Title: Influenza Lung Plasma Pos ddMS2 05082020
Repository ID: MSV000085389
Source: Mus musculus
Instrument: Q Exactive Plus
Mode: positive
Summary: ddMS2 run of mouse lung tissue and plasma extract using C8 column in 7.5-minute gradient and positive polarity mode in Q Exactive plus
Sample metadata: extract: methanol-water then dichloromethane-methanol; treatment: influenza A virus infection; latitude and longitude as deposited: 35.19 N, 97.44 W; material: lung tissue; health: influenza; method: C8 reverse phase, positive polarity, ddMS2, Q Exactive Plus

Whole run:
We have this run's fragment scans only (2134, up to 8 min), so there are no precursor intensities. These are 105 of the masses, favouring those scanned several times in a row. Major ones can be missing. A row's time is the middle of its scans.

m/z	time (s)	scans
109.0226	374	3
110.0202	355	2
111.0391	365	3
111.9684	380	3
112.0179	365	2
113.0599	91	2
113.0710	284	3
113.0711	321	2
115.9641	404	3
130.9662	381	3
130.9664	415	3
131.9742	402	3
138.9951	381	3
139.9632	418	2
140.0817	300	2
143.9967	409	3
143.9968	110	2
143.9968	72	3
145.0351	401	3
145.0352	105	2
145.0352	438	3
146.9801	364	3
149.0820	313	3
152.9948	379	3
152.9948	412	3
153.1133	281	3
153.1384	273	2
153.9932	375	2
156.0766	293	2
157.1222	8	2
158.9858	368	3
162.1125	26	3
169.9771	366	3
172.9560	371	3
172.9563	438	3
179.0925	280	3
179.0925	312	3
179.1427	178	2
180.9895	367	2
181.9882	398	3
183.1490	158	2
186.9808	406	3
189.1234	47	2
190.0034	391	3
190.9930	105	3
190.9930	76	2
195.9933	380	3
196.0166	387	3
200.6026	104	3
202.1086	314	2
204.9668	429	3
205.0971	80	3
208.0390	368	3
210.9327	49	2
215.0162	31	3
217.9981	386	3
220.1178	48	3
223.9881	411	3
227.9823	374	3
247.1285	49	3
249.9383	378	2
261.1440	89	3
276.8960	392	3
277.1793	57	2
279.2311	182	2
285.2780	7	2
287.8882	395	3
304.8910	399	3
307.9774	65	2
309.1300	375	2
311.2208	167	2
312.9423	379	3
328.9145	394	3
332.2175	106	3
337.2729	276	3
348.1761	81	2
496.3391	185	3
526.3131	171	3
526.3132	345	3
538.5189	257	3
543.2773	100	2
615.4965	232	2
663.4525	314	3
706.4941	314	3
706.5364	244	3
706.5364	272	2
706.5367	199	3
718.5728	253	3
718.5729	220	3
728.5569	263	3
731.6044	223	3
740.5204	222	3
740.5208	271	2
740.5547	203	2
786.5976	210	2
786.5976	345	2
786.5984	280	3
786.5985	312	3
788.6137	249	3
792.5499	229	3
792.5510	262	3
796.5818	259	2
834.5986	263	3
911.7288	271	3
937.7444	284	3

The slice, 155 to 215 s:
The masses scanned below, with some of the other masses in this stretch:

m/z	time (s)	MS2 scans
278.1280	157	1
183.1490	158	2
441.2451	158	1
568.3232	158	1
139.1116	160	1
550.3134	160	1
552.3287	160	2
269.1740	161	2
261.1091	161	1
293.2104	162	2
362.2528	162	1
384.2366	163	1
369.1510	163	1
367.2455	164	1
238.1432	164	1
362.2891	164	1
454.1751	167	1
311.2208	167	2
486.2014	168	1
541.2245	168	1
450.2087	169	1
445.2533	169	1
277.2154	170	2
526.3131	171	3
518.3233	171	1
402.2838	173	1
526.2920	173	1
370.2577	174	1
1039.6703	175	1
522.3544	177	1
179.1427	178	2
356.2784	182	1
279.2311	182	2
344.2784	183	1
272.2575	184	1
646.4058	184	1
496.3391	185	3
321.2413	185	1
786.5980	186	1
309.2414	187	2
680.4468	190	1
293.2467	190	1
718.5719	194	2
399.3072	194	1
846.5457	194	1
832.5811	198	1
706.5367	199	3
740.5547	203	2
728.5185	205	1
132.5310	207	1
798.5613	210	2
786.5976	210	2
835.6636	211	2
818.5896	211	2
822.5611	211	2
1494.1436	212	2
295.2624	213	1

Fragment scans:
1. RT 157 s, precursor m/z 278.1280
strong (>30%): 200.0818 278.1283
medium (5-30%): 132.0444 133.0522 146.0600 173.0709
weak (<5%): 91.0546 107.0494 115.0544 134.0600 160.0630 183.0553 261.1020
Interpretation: Losses from the precursor: C6H6 to 200.0818. Fragments with one fitting formula: 115.0544 C9H7+, 91.0546 C7H7+. Formula: undetermined. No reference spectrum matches.

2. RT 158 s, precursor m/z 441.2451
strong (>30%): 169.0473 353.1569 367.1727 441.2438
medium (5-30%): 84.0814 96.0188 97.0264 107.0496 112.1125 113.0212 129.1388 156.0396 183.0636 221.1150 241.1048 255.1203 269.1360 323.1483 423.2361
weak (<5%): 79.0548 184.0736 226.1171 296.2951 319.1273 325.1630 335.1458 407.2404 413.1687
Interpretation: Losses from the precursor: H2O to 423.2361. Fragments with one fitting formula: 129.1388 C7H17N2+, 112.1125 C7H14N+, 107.0496 C7H7O+, 84.0814 C5H10N+, 79.0548 C6H7+. Possible markers: 84.0814 (lysine or pipecolate immonium). Formula: undetermined. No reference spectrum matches.

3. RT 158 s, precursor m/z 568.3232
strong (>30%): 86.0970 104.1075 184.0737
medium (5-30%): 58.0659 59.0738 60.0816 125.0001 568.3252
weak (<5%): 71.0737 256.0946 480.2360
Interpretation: A weak lead: PC 18:1;O2, C26H50NO10P, [M+H]+.
Assigned peaks:
m/z 58.0659 C3H8N+
m/z 60.0816 C3H10N+
m/z 86.0970 C5H12N+
m/z 104.1075 C5H14NO+
m/z 125.0001 C2H6O4P+
m/z 184.0737 C5H15NO4P+
m/z 480.2360 C21H39NO9P+ (C5H12O lost)
m/z 568.3252 C26H51NO10P+ (precursor)

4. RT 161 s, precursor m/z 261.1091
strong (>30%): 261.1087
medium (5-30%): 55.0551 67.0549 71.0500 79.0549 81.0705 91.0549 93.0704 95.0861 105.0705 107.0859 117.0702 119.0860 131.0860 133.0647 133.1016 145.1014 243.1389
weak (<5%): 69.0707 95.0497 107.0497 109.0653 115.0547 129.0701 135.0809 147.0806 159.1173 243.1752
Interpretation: Fragments with one fitting formula: 159.1173 C12H15+, 145.1014 C11H13+, 135.0809 C9H11O+, 133.1016 C10H13+, 131.0860 C10H11+, 119.0860 C9H11+, 117.0702 C9H9+, 109.0653 C7H9O+, 107.0859 C8H11+, 107.0497 C7H7O+, 105.0705 C8H9+, 95.0861 C7H11+, 95.0497 C6H7O+, 93.0704 C7H9+, 91.0549 C7H7+, 81.0705 C6H9+, 79.0549 C6H7+, 71.0500 C4H7O+, 69.0707 C5H9+, 67.0549 C5H7+, 55.0551 C4H7+. Possible markers: 91.0549 (benzyl or tropylium). Formula: undetermined. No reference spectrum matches.

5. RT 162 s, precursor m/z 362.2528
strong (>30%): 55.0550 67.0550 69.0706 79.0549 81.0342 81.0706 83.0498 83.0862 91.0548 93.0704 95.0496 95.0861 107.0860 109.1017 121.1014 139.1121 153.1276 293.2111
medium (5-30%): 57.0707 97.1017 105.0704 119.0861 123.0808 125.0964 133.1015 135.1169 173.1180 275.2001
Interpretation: C18H36NO6+; most likely C18H32O6 as [M+NH4]+. No structure assigned.
Assigned peaks:
m/z 55.0550 C4H7+
m/z 57.0707 C4H9+
m/z 67.0550 C5H7+
m/z 69.0706 C5H9+
m/z 79.0549 C6H7+
m/z 81.0342 C5H5O+
m/z 81.0706 C6H9+
m/z 83.0498 C5H7O+
m/z 83.0862 C6H11+
m/z 91.0548 C7H7+
m/z 93.0704 C7H9+
m/z 95.0496 C6H7O+
m/z 95.0861 C7H11+
m/z 97.1017 C7H13+
m/z 105.0704 C8H9+
m/z 107.0860 C8H11+
m/z 109.1017 C8H13+
m/z 119.0861 C9H11+
m/z 121.1014 C9H13+
m/z 123.0808 C8H11O+
m/z 125.0964 C8H13O+
m/z 133.1015 C10H13+
m/z 135.1169 C10H15+
m/z 139.1121 C9H15O+
m/z 153.1276 C10H17O+
m/z 173.1180 C9H17O3+ (C9H19NO3 lost)

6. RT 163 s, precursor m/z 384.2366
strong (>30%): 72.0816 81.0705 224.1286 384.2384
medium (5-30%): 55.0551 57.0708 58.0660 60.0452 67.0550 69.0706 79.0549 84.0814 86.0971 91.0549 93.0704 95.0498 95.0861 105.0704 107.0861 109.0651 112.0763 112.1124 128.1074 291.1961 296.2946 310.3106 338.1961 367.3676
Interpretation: Ion formula probably C18H35NNaO6+. Another ion of the same compound would help confirm this.
Assigned peaks:
m/z 55.0551 C4H7+
m/z 57.0708 C4H9+
m/z 58.0660 C3H8N+
m/z 60.0452 C2H6NO+
m/z 67.0550 C5H7+
m/z 69.0706 C5H9+
m/z 72.0816 C4H10N+
m/z 79.0549 C6H7+
m/z 81.0705 C6H9+
m/z 84.0814 C5H10N+
m/z 86.0971 C5H12N+
m/z 91.0549 C7H7+
m/z 93.0704 C7H9+
m/z 95.0498 C6H7O+
m/z 95.0861 C7H11+
m/z 105.0704 C8H9+
m/z 107.0861 C8H11+
m/z 109.0651 C7H9O+
m/z 112.0763 C6H10NO+
m/z 112.1124 C7H14N+
m/z 128.1074 C7H14NO+
m/z 291.1961 C18H27O3+
m/z 338.1961 C16H29NNaO5+ (C2H6O lost)
m/z 384.2384 C18H35NNaO6+ (precursor)

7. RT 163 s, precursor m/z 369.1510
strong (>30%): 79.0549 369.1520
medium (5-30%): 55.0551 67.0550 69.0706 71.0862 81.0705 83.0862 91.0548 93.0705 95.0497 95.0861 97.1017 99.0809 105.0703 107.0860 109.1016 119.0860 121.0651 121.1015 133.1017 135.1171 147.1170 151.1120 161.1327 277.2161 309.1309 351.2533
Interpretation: Losses from the precursor: C2H4O2 to 309.1309. Fragments with one fitting formula: 161.1327 C12H17+, 147.1170 C11H15+, 135.1171 C10H15+, 133.1017 C10H13+, 121.1015 C9H13+, 119.0860 C9H11+, 109.1016 C8H13+, 107.0860 C8H11+, 105.0703 C8H9+, 99.0809 C6H11O+, 97.1017 C7H13+, 95.0861 C7H11+, 95.0497 C6H7O+, 93.0705 C7H9+, 91.0548 C7H7+, 83.0862 C6H11+, 81.0705 C6H9+, 79.0549 C6H7+, 71.0862 C5H11+, 69.0706 C5H9+, 67.0550 C5H7+, 55.0551 C4H7+. Possible markers: 91.0548 (benzyl or tropylium). Formula: undetermined. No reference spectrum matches.

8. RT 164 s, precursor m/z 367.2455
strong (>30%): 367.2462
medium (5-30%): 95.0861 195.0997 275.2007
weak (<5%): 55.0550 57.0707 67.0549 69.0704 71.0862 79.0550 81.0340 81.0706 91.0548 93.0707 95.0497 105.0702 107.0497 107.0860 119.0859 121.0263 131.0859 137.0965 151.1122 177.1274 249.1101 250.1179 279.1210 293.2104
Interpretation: Fragments with one fitting formula: 131.0859 C10H11+, 119.0859 C9H11+, 107.0860 C8H11+, 107.0497 C7H7O+, 105.0702 C8H9+, 95.0861 C7H11+, 95.0497 C6H7O+, 93.0707 C7H9+, 91.0548 C7H7+, 81.0706 C6H9+, 81.0340 C5H5O+, 79.0550 C6H7+, 71.0862 C5H11+, 69.0704 C5H9+, 67.0549 C5H7+, 57.0707 C4H9+, 55.0550 C4H7+. Possible markers: 91.0548 (benzyl or tropylium). Formula: undetermined. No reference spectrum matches.

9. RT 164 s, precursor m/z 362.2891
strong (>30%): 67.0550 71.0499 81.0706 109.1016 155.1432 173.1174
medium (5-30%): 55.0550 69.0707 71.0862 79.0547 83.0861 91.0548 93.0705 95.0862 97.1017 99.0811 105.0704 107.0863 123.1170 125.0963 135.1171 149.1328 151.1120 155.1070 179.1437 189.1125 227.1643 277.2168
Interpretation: A weak lead: FA 19:1;O3, C19H36O5, [M+NH4]+.
Assigned peaks:
m/z 55.0550 C4H7+
m/z 67.0550 C5H7+
m/z 69.0707 C5H9+
m/z 71.0499 C4H7O+
m/z 71.0862 C5H11+
m/z 79.0547 C6H7+
m/z 81.0706 C6H9+
m/z 83.0861 C6H11+
m/z 91.0548 C7H7+
m/z 93.0705 C7H9+
m/z 95.0862 C7H11+
m/z 97.1017 C7H13+
m/z 99.0811 C6H11O+
m/z 105.0704 C8H9+
m/z 107.0863 C8H11+
m/z 109.1016 C8H13+
m/z 123.1170 C9H15+
m/z 125.0963 C8H13O+
m/z 135.1171 C10H15+
m/z 149.1328 C11H17+
m/z 151.1120 C10H15O+
m/z 155.1070 C9H15O2+
m/z 155.1432 C10H19O+
m/z 173.1174 C9H17O3+ (C10H23NO2 lost)
m/z 179.1437 C12H19O+
m/z 189.1125 C9H17O4+ (C10H23NO lost)
m/z 277.2168 C18H29O2+

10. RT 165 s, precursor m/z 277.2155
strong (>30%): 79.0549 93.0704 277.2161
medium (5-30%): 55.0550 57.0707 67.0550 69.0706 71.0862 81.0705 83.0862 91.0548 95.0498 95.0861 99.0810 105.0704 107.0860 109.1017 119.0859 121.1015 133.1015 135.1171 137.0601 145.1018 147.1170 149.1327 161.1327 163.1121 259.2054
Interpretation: Ion formula C18H29O2+; adduct and structure open.
Assigned peaks:
m/z 55.0550 C4H7+
m/z 57.0707 C4H9+
m/z 67.0550 C5H7+
m/z 69.0706 C5H9+
m/z 71.0862 C5H11+
m/z 79.0549 C6H7+ (C12H22O2 lost)
m/z 81.0705 C6H9+ (C12H20O2 lost)
m/z 83.0862 C6H11+ (C12H18O2 lost)
m/z 91.0548 C7H7+ (C11H22O2 lost)
m/z 93.0704 C7H9+ (C11H20O2 lost)
m/z 95.0498 C6H7O+ (C12H22O lost)
m/z 95.0861 C7H11+ (C11H18O2 lost)
m/z 99.0810 C6H11O+ (C12H18O lost)
m/z 105.0704 C8H9+ (C10H20O2 lost)
m/z 107.0860 C8H11+ (C10H18O2 lost)
m/z 109.1017 C8H13+ (C10H16O2 lost)
m/z 119.0859 C9H11+ (C9H18O2 lost)
m/z 121.1015 C9H13+ (C9H16O2 lost)
m/z 133.1015 C10H13+ (C8H16O2 lost)
m/z 135.1171 C10H15+ (C8H14O2 lost)
m/z 137.0601 C8H9O2+ (C10H20 lost)
m/z 145.1018 C11H13+ (C7H16O2 lost)
m/z 147.1170 C11H15+ (C7H14O2 lost)
m/z 149.1327 C11H17+ (C7H12O2 lost)
m/z 161.1327 C12H17+ (C6H12O2 lost)
m/z 163.1121 C11H15O+ (C7H14O lost)
m/z 277.2161 C18H29O2+ (precursor)

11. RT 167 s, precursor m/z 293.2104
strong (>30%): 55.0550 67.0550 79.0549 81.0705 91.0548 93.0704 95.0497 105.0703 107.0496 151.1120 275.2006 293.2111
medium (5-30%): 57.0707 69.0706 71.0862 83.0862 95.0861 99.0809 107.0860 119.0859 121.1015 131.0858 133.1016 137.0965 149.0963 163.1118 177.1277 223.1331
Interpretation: Ion formula C18H29O3+; adduct and structure open. Class: Fatty Acyls.
Assigned peaks:
m/z 55.0550 C4H7+
m/z 57.0707 C4H9+
m/z 67.0550 C5H7+
m/z 69.0706 C5H9+
m/z 71.0862 C5H11+
m/z 79.0549 C6H7+
m/z 81.0705 C6H9+
m/z 83.0862 C6H11+
m/z 91.0548 C7H7+
m/z 93.0704 C7H9+
m/z 95.0497 C6H7O+ (C12H22O2 lost)
m/z 95.0861 C7H11+ (C11H18O3 lost)
m/z 99.0809 C6H11O+ (C12H18O2 lost)
m/z 105.0703 C8H9+ (C10H20O3 lost)
m/z 107.0496 C7H7O+ (C11H22O2 lost)
m/z 107.0860 C8H11+ (C10H18O3 lost)
m/z 119.0859 C9H11+ (C9H18O3 lost)
m/z 121.1015 C9H13+ (C9H16O3 lost)
m/z 131.0858 C10H11+ (C8H18O3 lost)
m/z 133.1016 C10H13+ (C8H16O3 lost)
m/z 137.0965 C9H13O+ (C9H16O2 lost)
m/z 149.0963 C10H13O+ (C8H16O2 lost)
m/z 151.1120 C10H15O+ (C8H14O2 lost)
m/z 163.1118 C11H15O+ (C7H14O2 lost)
m/z 177.1277 C12H17O+ (C6H12O2 lost)
m/z 223.1331 C13H19O3+ (C5H10 lost)
m/z 275.2006 C18H27O2+ (H2O lost)
m/z 293.2111 C18H29O3+ (precursor)

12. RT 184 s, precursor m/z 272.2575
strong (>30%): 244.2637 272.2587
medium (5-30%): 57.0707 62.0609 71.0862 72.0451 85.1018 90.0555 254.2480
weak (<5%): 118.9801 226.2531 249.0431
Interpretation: N-acylethanolamine; NAE 14:0; C16H33NO2; [M+H]+.
Assigned peaks:
m/z 57.0707 C4H9+
m/z 62.0609 C2H8NO+
m/z 71.0862 C5H11+
m/z 72.0451 C3H6NO+
m/z 85.1018 C6H13+ (C10H21NO2 lost)
m/z 90.0555 C3H8NO2+ (C13H26 lost)
m/z 244.2637 C15H34NO+ (CO lost)
m/z 254.2480 C16H32NO+ (H2O lost)
m/z 272.2587 C16H34NO2+ (precursor)

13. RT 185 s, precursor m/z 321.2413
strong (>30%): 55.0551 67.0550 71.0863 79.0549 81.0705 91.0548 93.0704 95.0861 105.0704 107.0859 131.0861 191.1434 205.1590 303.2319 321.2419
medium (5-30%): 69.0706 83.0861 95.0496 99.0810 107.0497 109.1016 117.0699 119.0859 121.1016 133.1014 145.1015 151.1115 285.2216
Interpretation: [M+H]+ of C20H32O3. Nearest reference: FA 20:4;O; the fit is partial. The places of the oxygens and of any double bond are not determined.
Assigned peaks:
m/z 55.0551 C4H7+
m/z 67.0550 C5H7+
m/z 69.0706 C5H9+
m/z 71.0863 C5H11+
m/z 79.0549 C6H7+
m/z 81.0705 C6H9+
m/z 83.0861 C6H11+
m/z 91.0548 C7H7+
m/z 93.0704 C7H9+
m/z 95.0861 C7H11+
m/z 99.0810 C6H11O+
m/z 105.0704 C8H9+
m/z 107.0859 C8H11+
m/z 109.1016 C8H13+
m/z 117.0699 C9H9+
m/z 119.0859 C9H11+
m/z 121.1016 C9H13+
m/z 131.0861 C10H11+ (C10H22O3 lost)
m/z 133.1014 C10H13+ (C10H20O3 lost)
m/z 145.1015 C11H13+ (C9H20O3 lost)
m/z 205.1590 C14H21O+ (C6H12O2 lost)
m/z 285.2216 C20H29O+ (2 H2O lost)
m/z 303.2319 C20H31O2+ (H2O lost)
m/z 321.2419 C20H33O3+ (precursor)

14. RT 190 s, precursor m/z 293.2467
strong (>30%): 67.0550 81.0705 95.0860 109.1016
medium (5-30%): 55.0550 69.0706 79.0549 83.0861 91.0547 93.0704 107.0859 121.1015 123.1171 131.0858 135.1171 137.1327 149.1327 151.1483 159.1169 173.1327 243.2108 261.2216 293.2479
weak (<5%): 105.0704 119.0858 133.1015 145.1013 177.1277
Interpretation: A weak lead: FA 18:3 methyl ester, C19H32O2, [M+H]+.
Assigned peaks:
m/z 55.0550 C4H7+
m/z 67.0550 C5H7+
m/z 69.0706 C5H9+
m/z 79.0549 C6H7+
m/z 81.0705 C6H9+
m/z 83.0861 C6H11+
m/z 91.0547 C7H7+
m/z 93.0704 C7H9+
m/z 95.0860 C7H11+ (C12H22O2 lost)
m/z 105.0704 C8H9+ (C11H24O2 lost)
m/z 107.0859 C8H11+ (C11H22O2 lost)
m/z 109.1016 C8H13+ (C11H20O2 lost)
m/z 119.0858 C9H11+ (C10H22O2 lost)
m/z 121.1015 C9H13+ (C10H20O2 lost)
m/z 123.1171 C9H15+ (C10H18O2 lost)
m/z 131.0858 C10H11+
m/z 133.1015 C10H13+ (C9H20O2 lost)
m/z 135.1171 C10H15+ (C9H18O2 lost)
m/z 137.1327 C10H17+ (C9H16O2 lost)
m/z 145.1013 C11H13+
m/z 149.1327 C11H17+ (C8H16O2 lost)
m/z 151.1483 C11H19+ (C8H14O2 lost)
m/z 159.1169 C12H15+
m/z 177.1277 C12H17O+ (C7H16O lost)
m/z 243.2108 C18H27+
m/z 261.2216 C18H29O+ (CH4O lost)
m/z 293.2479 C19H33O2+ (precursor)

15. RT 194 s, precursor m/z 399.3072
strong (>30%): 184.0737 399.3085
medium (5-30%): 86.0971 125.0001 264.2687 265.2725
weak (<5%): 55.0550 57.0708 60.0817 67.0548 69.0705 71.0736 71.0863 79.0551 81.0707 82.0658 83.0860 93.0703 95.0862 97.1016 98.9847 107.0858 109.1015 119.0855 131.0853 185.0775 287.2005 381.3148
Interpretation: Fragments with one fitting formula: 109.1015 C8H13+, 95.0862 C7H11+, 93.0703 C7H9+, 86.0971 C5H12N+, 83.0860 C6H11+, 82.0658 C5H8N+, 81.0707 C6H9+, 71.0863 C5H11+, 69.0705 C5H9+, 67.0548 C5H7+, 60.0817 C3H10N+, 57.0708 C4H9+, 55.0550 C4H7+. Formula: undetermined. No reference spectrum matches.

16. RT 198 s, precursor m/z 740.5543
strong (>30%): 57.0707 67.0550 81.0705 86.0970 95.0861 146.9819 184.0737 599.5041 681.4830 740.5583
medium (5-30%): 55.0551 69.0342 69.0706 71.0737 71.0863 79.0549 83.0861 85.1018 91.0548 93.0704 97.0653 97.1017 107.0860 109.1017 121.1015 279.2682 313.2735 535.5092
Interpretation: C40H80NNaO7P+; most likely C40H80NO7P as [M+Na]+. No structure assigned. Class: Glycerophospholipids.
Assigned peaks:
m/z 55.0551 C4H7+
m/z 57.0707 C4H9+
m/z 67.0550 C5H7+
m/z 69.0342 C4H5O+
m/z 69.0706 C5H9+
m/z 71.0863 C5H11+
m/z 79.0549 C6H7+
m/z 81.0705 C6H9+
m/z 83.0861 C6H11+
m/z 85.1018 C6H13+
m/z 86.0970 C5H12N+
m/z 91.0548 C7H7+
m/z 93.0704 C7H9+
m/z 95.0861 C7H11+
m/z 97.0653 C6H9O+
m/z 97.1017 C7H13+
m/z 107.0860 C8H11+
m/z 109.1017 C8H13+
m/z 121.1015 C9H13+
m/z 146.9819 C2H5NaO4P+
m/z 279.2682 C17H36NaO+
m/z 681.4830 C37H71NaO7P+ (C3H9N lost)
m/z 740.5583 C40H80NNaO7P+ (precursor)

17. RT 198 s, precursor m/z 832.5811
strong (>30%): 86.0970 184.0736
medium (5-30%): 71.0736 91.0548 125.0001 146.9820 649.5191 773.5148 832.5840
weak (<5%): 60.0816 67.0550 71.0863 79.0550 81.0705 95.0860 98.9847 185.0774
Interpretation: Ion formula probably C46H84NNaO8P+. Class: Glycerophospholipids.
Assigned peaks:
m/z 60.0816 C3H10N+
m/z 67.0550 C5H7+
m/z 81.0705 C6H9+
m/z 86.0970 C5H12N+
m/z 91.0548 C7H7+
m/z 95.0860 C7H11+
m/z 146.9820 C2H5NaO4P+
m/z 773.5148 C43H75NaO8P+ (C3H9N lost)
m/z 832.5840 C46H84NNaO8P+ (precursor)

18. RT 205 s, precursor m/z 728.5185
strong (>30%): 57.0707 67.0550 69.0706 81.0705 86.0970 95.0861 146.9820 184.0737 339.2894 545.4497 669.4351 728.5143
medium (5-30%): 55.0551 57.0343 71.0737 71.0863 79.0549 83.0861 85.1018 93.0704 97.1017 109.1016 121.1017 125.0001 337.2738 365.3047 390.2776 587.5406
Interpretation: Ion formula probably C38H76NNaO8P+.
Assigned peaks:
m/z 55.0551 C4H7+
m/z 57.0343 C3H5O+
m/z 57.0707 C4H9+
m/z 67.0550 C5H7+
m/z 69.0706 C5H9+
m/z 71.0863 C5H11+
m/z 79.0549 C6H7+
m/z 81.0705 C6H9+
m/z 83.0861 C6H11+
m/z 85.1018 C6H13+
m/z 86.0970 C5H12N+
m/z 93.0704 C7H9+
m/z 95.0861 C7H11+
m/z 97.1017 C7H13+
m/z 109.1016 C8H13+
m/z 121.1017 C9H13+
m/z 146.9820 C2H5NaO4P+
m/z 365.3047 C21H42NaO3+
m/z 587.5406 C37H72NaO3+ (CH4NO5P lost)

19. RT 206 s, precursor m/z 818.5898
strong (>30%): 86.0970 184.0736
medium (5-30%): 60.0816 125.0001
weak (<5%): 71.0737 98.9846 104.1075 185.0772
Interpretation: A weak lead: PC 36:2;O2, C44H84NO10P, [M+H]+.
Assigned peaks:
m/z 60.0816 C3H10N+
m/z 86.0970 C5H12N+
m/z 125.0001 C2H6O4P+
m/z 184.0736 C5H15NO4P+

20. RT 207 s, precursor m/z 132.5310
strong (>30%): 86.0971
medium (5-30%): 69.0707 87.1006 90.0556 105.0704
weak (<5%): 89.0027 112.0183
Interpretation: Formula: undetermined. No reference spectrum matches.

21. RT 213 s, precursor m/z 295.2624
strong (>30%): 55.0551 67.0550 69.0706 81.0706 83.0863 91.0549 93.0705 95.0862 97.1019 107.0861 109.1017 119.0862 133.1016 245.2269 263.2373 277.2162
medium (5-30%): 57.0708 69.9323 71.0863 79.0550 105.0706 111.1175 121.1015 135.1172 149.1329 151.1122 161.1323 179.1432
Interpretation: A weak lead: FA 18:1;O methyl ester, C19H36O3, [M+H-H2O]+.
Assigned peaks:
m/z 55.0551 C4H7+
m/z 57.0708 C4H9+
m/z 67.0550 C5H7+
m/z 69.0706 C5H9+
m/z 71.0863 C5H11+
m/z 79.0550 C6H7+
m/z 81.0706 C6H9+
m/z 83.0863 C6H11+
m/z 91.0549 C7H7+
m/z 93.0705 C7H9+
m/z 95.0862 C7H11+
m/z 97.1019 C7H13+ (C12H22O2 lost)
m/z 105.0706 C8H9+
m/z 107.0861 C8H11+ (C11H24O2 lost)
m/z 109.1017 C8H13+ (C11H22O2 lost)
m/z 111.1175 C8H15+ (C11H20O2 lost)
m/z 119.0862 C9H11+
m/z 121.1015 C9H13+ (C10H22O2 lost)
m/z 133.1016 C10H13+
m/z 135.1172 C10H15+ (C9H20O2 lost)
m/z 149.1329 C11H17+ (C8H18O2 lost)
m/z 151.1122 C10H15O+ (C9H20O lost)
m/z 161.1323 C12H17+
m/z 179.1432 C12H19O+ (C7H16O lost)
m/z 245.2269 C18H29+
m/z 263.2373 C18H31O+ (CH4O lost)

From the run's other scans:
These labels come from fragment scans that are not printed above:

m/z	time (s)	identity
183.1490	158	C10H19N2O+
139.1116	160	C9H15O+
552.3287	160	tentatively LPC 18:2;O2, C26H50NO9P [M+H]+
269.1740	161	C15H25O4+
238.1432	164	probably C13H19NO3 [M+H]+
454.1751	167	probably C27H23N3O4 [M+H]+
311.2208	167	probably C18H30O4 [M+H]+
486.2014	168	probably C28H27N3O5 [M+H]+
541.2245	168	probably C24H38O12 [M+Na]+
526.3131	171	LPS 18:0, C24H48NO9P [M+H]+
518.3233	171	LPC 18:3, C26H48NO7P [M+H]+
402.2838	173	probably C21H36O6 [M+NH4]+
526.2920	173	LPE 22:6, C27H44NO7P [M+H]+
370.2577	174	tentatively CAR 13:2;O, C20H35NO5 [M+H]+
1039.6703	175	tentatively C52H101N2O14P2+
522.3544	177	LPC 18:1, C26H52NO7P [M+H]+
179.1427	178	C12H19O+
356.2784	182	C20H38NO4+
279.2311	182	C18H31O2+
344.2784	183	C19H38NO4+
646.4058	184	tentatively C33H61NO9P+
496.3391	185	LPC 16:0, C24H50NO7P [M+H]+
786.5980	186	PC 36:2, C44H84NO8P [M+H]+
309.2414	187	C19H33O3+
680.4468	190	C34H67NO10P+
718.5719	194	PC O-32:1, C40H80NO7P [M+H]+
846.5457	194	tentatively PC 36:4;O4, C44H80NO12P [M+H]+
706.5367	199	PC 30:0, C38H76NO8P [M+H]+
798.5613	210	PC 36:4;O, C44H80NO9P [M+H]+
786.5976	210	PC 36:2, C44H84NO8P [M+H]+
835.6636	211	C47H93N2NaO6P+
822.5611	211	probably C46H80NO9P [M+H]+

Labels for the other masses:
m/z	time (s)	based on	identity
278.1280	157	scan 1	unknown
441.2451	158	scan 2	unknown
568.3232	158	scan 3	tentatively PC 18:1;O2, C26H50NO10P [M+H]+
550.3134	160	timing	probably [M+H-H2O]+ of the molecule that gives 568.3232 (tentatively PC 18:1;O2)
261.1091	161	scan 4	unknown
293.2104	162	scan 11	C18H29O3+
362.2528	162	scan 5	probably C18H32O6 [M+NH4]+
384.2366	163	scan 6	tentatively C18H35NNaO6+
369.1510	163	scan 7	unknown
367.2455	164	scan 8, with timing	probably [M+Na]+ of the molecule that gives 362.2891 (tentatively FA 19:1;O3)
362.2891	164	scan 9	tentatively FA 19:1;O3, C19H36O5 [M+NH4]+
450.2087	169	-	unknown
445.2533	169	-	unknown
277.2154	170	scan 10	C18H29O2+
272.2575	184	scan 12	NAE 14:0, C16H33NO2 [M+H]+
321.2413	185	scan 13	tentatively FA 20:4;O or an isomer, C20H32O3 [M+H]+
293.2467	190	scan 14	tentatively FA 18:3 methyl ester, C19H32O2 [M+H]+
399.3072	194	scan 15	unknown
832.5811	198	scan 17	tentatively C46H84NNaO8P+
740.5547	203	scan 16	probably C40H80NO7P [M+Na]+
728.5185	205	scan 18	tentatively C38H76NNaO8P+
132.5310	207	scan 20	unknown
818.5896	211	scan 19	tentatively PC 36:2;O2, C44H84NO10P [M+H]+
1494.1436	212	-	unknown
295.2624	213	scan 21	tentatively FA 18:1;O methyl ester, C19H36O3 [M+H-H2O]+

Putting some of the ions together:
- At 158 s, 2 masses probably come from one molecule, tentatively PC 18:1;O2 (C26H50NO10P): 568.3232 [M+H]+ and 550.3134 [M+H-H2O]+.
- At 164 s, 2 masses probably come from one molecule, tentatively FA 19:1;O3 (C19H36O5): 362.2891 [M+NH4]+ and 367.2455 [M+Na]+.